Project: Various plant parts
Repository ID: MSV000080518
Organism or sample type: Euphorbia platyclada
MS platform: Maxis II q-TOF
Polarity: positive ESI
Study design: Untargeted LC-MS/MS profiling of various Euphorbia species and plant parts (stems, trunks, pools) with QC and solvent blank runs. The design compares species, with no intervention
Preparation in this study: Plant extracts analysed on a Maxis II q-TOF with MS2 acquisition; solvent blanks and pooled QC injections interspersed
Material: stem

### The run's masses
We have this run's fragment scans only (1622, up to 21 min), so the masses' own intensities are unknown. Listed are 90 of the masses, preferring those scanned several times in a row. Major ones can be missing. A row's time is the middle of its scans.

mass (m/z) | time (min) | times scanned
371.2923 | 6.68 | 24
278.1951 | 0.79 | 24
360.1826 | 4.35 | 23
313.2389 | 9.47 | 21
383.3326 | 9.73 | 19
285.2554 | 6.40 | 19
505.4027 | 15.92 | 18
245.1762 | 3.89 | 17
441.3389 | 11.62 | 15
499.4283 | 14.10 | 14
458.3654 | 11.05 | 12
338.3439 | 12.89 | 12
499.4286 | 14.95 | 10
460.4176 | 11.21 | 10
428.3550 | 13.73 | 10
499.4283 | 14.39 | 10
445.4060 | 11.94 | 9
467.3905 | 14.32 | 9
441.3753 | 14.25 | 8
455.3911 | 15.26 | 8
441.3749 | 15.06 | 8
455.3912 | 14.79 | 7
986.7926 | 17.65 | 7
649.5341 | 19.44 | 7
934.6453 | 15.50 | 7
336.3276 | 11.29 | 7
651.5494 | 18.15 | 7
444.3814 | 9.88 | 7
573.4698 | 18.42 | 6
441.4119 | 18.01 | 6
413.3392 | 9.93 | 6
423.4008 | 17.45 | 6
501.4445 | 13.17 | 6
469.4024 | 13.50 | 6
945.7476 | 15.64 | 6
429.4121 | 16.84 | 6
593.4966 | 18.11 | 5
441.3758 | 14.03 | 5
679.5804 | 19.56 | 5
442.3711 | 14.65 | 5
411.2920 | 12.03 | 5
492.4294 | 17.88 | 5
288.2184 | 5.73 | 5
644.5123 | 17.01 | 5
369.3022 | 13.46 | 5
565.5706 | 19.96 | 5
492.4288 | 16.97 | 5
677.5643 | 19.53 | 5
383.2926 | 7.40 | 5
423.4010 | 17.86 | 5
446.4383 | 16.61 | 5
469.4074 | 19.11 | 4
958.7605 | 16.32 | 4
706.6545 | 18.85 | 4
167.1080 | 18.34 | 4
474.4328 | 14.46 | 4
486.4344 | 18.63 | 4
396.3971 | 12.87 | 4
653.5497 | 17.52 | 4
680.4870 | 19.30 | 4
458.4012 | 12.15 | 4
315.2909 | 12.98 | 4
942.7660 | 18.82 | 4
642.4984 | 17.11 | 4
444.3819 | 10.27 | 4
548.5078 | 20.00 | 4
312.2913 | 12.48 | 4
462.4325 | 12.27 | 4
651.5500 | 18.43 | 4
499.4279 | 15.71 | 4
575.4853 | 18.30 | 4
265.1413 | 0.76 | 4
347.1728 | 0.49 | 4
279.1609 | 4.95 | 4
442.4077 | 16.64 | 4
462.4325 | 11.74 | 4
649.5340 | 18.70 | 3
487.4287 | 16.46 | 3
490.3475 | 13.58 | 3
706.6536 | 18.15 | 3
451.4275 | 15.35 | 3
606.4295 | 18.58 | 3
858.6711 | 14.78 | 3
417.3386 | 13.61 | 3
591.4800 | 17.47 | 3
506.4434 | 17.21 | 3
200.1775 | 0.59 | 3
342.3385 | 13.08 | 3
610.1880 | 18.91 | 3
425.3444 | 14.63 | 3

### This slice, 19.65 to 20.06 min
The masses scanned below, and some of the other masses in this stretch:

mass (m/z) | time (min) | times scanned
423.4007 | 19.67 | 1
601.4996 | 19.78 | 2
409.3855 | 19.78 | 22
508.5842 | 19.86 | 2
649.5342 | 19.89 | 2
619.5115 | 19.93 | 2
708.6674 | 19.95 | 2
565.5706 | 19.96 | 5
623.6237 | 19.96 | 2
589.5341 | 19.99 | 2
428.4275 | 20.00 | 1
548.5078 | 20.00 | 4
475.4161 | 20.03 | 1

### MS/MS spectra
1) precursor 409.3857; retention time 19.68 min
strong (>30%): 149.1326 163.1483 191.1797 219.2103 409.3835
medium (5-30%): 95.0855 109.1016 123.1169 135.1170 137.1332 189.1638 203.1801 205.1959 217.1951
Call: Best ion formula, uncertain: C30H49+. This spectrum alone may not be enough to confirm it.
Peak formulas, by exact mass:
  m/z 95.0855 C7H11+
  m/z 109.1016 C8H13+
  m/z 137.1332 C10H17+
  m/z 189.1638 C14H21+
  m/z 205.1959 C15H25+
  m/z 217.1951 C16H25+ (loss of C14H24)
  m/z 219.2103 C16H27+ (loss of C14H22)
  m/z 409.3835 C30H49+ precursor

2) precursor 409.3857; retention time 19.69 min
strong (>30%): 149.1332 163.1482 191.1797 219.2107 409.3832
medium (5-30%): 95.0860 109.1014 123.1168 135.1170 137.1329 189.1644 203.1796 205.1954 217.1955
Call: Best ion formula, uncertain: C30H49+. This spectrum alone may not be enough to confirm it.
Peak formulas, by exact mass:
  m/z 95.0860 C7H11+
  m/z 109.1014 C8H13+
  m/z 137.1329 C10H17+
  m/z 189.1644 C14H21+
  m/z 205.1954 C15H25+
  m/z 217.1955 C16H25+ (loss of C14H24)
  m/z 219.2107 C16H27+ (loss of C14H22)
  m/z 409.3832 C30H49+ precursor

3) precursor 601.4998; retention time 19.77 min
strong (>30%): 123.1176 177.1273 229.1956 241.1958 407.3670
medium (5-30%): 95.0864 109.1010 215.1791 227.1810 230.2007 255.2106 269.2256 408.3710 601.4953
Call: Ranked ion formulas (unconfirmed): C42H65O2+, score 0.39. By mass alone: 95.0864 C7H11+.

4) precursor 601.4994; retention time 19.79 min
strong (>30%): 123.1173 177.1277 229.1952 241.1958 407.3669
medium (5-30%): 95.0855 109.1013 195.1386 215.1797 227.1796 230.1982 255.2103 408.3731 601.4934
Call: Ranked ion formulas (unconfirmed): C42H65O2+, score 0.28.

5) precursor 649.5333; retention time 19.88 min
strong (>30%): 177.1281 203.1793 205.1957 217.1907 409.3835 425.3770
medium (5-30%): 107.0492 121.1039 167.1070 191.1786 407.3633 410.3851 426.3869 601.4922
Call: Not annotated.

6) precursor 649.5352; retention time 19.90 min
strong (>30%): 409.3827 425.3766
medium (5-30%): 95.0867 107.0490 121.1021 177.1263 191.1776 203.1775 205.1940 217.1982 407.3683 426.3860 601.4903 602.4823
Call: By mass alone: 95.0867 C7H11+.

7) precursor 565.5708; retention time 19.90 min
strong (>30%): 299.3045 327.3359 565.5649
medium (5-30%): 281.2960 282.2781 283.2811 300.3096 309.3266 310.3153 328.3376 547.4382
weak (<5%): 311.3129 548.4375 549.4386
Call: Likely N-[2-(hexadecanoylamino)ethyl]octadecanamide, CCCCCCCCCCCCCCCCCC(=O)NCCNC(=O)CCCCCCCCCCCCCCC or a close isomer (C36H72N2O2, [M+H]+).
Peak formulas, by exact mass:
  m/z 281.2960 C18H37N2+
  m/z 282.2781 C18H36NO+
  m/z 299.3045 C18H39N2O+
  m/z 309.3266 C20H41N2+
  m/z 327.3359 C20H43N2O+
  m/z 565.5649 C36H73N2O2+ precursor

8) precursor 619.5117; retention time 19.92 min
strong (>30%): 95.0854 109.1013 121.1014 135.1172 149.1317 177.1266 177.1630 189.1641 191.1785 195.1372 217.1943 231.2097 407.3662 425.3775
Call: Ranked ion formulas (unconfirmed): C42H67O3+, score 0.17.

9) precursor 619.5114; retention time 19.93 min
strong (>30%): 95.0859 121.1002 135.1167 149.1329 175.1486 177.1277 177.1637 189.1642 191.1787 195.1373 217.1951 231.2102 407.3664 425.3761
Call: Ranked ion formulas (unconfirmed): C42H67O3+, score 0.18.

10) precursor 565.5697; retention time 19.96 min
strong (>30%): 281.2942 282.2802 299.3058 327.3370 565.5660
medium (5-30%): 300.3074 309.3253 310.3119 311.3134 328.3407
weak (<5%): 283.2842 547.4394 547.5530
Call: Likely N-[2-(hexadecanoylamino)ethyl]octadecanamide, CCCCCCCCCCCCCCCCCC(=O)NCCNC(=O)CCCCCCCCCCCCCCC or a close isomer (C36H72N2O2, [M+H]+).
Peak formulas, by exact mass:
  m/z 281.2942 C18H37N2+
  m/z 282.2802 C18H36NO+
  m/z 299.3058 C18H39N2O+
  m/z 309.3253 C20H41N2+
  m/z 310.3119 C20H40NO+
  m/z 327.3370 C20H43N2O+
  m/z 565.5660 C36H73N2O2+ precursor

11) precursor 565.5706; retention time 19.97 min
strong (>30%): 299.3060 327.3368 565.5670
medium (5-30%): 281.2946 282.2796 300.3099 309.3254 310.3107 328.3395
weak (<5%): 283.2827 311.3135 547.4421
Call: Likely N-[2-(hexadecanoylamino)ethyl]octadecanamide, CCCCCCCCCCCCCCCCCC(=O)NCCNC(=O)CCCCCCCCCCCCCCC or a close isomer (C36H72N2O2, [M+H]+).
Peak formulas, by exact mass:
  m/z 281.2946 C18H37N2+
  m/z 282.2796 C18H36NO+
  m/z 299.3060 C18H39N2O+
  m/z 309.3254 C20H41N2+
  m/z 310.3107 C20H40NO+
  m/z 327.3368 C20H43N2O+
  m/z 565.5670 C36H73N2O2+ precursor

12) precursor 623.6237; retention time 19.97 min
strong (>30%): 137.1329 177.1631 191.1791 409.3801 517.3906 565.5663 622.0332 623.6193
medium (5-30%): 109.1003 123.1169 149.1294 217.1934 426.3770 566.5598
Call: By mass alone: 137.1329 C10H17+.

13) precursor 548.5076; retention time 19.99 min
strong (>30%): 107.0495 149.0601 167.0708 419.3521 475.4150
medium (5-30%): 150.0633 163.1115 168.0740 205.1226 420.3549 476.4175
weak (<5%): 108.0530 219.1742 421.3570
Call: Likely Irganox 1076, CCCCCCCCCCCCCCCCCCOC(=O)CCc1cc(C(C)(C)C)c(O)c(C(C)(C)C)c1 or a close isomer (C35H62O3, [M+NH4]+). Likely class: Fatty Acyls.
Peak formulas, by exact mass:
  m/z 107.0495 C7H7O+
  m/z 149.0601 C9H9O2+
  m/z 163.1115 C11H15O+
  m/z 167.0708 C9H11O3+
  m/z 205.1226 C13H17O2+
  m/z 419.3521 C27H47O3+ (loss of C8H19N)
  m/z 475.4150 C31H55O3+ (loss of C4H11N)

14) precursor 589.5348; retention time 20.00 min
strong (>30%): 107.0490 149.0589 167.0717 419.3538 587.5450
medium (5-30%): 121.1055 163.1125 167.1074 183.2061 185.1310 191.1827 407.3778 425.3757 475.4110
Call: Best ion formula, uncertain: C37H69N2O3+. This ion alone may not settle the call.
Peak formulas, by exact mass:
  m/z 107.0490 C7H7O+
  m/z 149.0589 C9H9O2+
  m/z 163.1125 C11H15O+
  m/z 167.0717 C9H11O3+
  m/z 167.1074 C10H15O2+
  m/z 185.1310 C14H17+
  m/z 419.3538 C27H47O3+ (loss of C10H22N2)
  m/z 425.3757 C25H49N2O3+ (loss of C12H20)
  m/z 475.4110 C31H55O3+ (loss of C6H14N2)

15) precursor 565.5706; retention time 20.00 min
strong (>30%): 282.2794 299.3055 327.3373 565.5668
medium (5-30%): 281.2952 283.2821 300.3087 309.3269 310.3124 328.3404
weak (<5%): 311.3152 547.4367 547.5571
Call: Likely N-[2-(hexadecanoylamino)ethyl]octadecanamide, CCCCCCCCCCCCCCCCCC(=O)NCCNC(=O)CCCCCCCCCCCCCCC or a close isomer (C36H72N2O2, [M+H]+).
Peak formulas, by exact mass:
  m/z 281.2952 C18H37N2+
  m/z 282.2794 C18H36NO+
  m/z 299.3055 C18H39N2O+
  m/z 309.3269 C20H41N2+
  m/z 310.3124 C20H40NO+
  m/z 327.3373 C20H43N2O+
  m/z 565.5668 C36H73N2O2+ precursor

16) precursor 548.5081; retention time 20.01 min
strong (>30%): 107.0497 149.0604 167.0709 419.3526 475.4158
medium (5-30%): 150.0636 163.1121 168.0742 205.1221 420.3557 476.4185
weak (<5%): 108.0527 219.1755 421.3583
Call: Likely Irganox 1076, CCCCCCCCCCCCCCCCCCOC(=O)CCc1cc(C(C)(C)C)c(O)c(C(C)(C)C)c1 or a close isomer (C35H62O3, [M+NH4]+). Likely class: Fatty Acyls.
Peak formulas, by exact mass:
  m/z 107.0497 C7H7O+
  m/z 149.0604 C9H9O2+
  m/z 163.1121 C11H15O+
  m/z 167.0709 C9H11O3+
  m/z 205.1221 C13H17O2+
  m/z 219.1755 C15H23O+
  m/z 419.3526 C27H47O3+ (loss of C8H19N)
  m/z 475.4158 C31H55O3+ (loss of C4H11N)

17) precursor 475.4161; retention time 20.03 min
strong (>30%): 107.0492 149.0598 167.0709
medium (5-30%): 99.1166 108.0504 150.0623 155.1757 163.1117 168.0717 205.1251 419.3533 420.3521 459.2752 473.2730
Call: [M+H]+ of C31H54O3; a weak lead is octadecyl 3-(3-tert-butyl-4-hydroxyphenyl)propanoate, CCCCCCCCCCCCCCCCCCOC(=O)CCc1ccc(O)c(C(C)(C)C)c1 or something close to it. Likely class: Fatty Acyls.
Peak formulas, by exact mass:
  m/z 99.1166 C7H15+
  m/z 107.0492 C7H7O+
  m/z 149.0598 C9H9O2+
  m/z 163.1117 C11H15O+
  m/z 167.0709 C9H11O3+
  m/z 419.3533 C27H47O3+ (loss of C4H8)

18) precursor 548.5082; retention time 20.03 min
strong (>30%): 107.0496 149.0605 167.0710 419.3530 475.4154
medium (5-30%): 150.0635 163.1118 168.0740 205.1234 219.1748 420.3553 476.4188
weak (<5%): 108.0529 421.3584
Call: Likely Irganox 1076, CCCCCCCCCCCCCCCCCCOC(=O)CCc1cc(C(C)(C)C)c(O)c(C(C)(C)C)c1 or a close isomer (C35H62O3, [M+NH4]+). Likely class: Fatty Acyls.
Peak formulas, by exact mass:
  m/z 107.0496 C7H7O+
  m/z 149.0605 C9H9O2+
  m/z 163.1118 C11H15O+
  m/z 167.0710 C9H11O3+
  m/z 205.1234 C13H17O2+
  m/z 219.1748 C15H23O+
  m/z 419.3530 C27H47O3+ (loss of C8H19N)
  m/z 475.4154 C31H55O3+ (loss of C4H11N)

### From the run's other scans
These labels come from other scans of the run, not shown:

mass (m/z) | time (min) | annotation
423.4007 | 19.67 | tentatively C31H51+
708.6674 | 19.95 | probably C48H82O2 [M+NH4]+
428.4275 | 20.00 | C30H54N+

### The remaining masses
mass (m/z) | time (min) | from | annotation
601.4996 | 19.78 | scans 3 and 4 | not assigned
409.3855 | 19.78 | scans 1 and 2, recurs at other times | tentatively C30H49+ (perhaps background, or a peak's tail)
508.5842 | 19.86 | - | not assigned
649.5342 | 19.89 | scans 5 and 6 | not assigned
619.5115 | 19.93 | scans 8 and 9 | not assigned
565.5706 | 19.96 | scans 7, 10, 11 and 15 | likely N-[2-(hexadecanoylamino)ethyl]octadecanamide or an isomer, C36H72N2O2 [M+H]+, usually a lab contaminant
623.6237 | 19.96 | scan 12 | not assigned
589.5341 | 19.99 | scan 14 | tentatively C37H69N2O3+
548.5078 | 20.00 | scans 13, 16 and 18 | likely Irganox 1076 or an isomer, C35H62O3 [M+NH4]+, usually a lab contaminant
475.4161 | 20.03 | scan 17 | tentatively octadecyl 3-(3-tert-butyl-4-hydroxyphenyl)propanoate or an isomer, C31H54O3 [M+H]+, usually a lab contaminant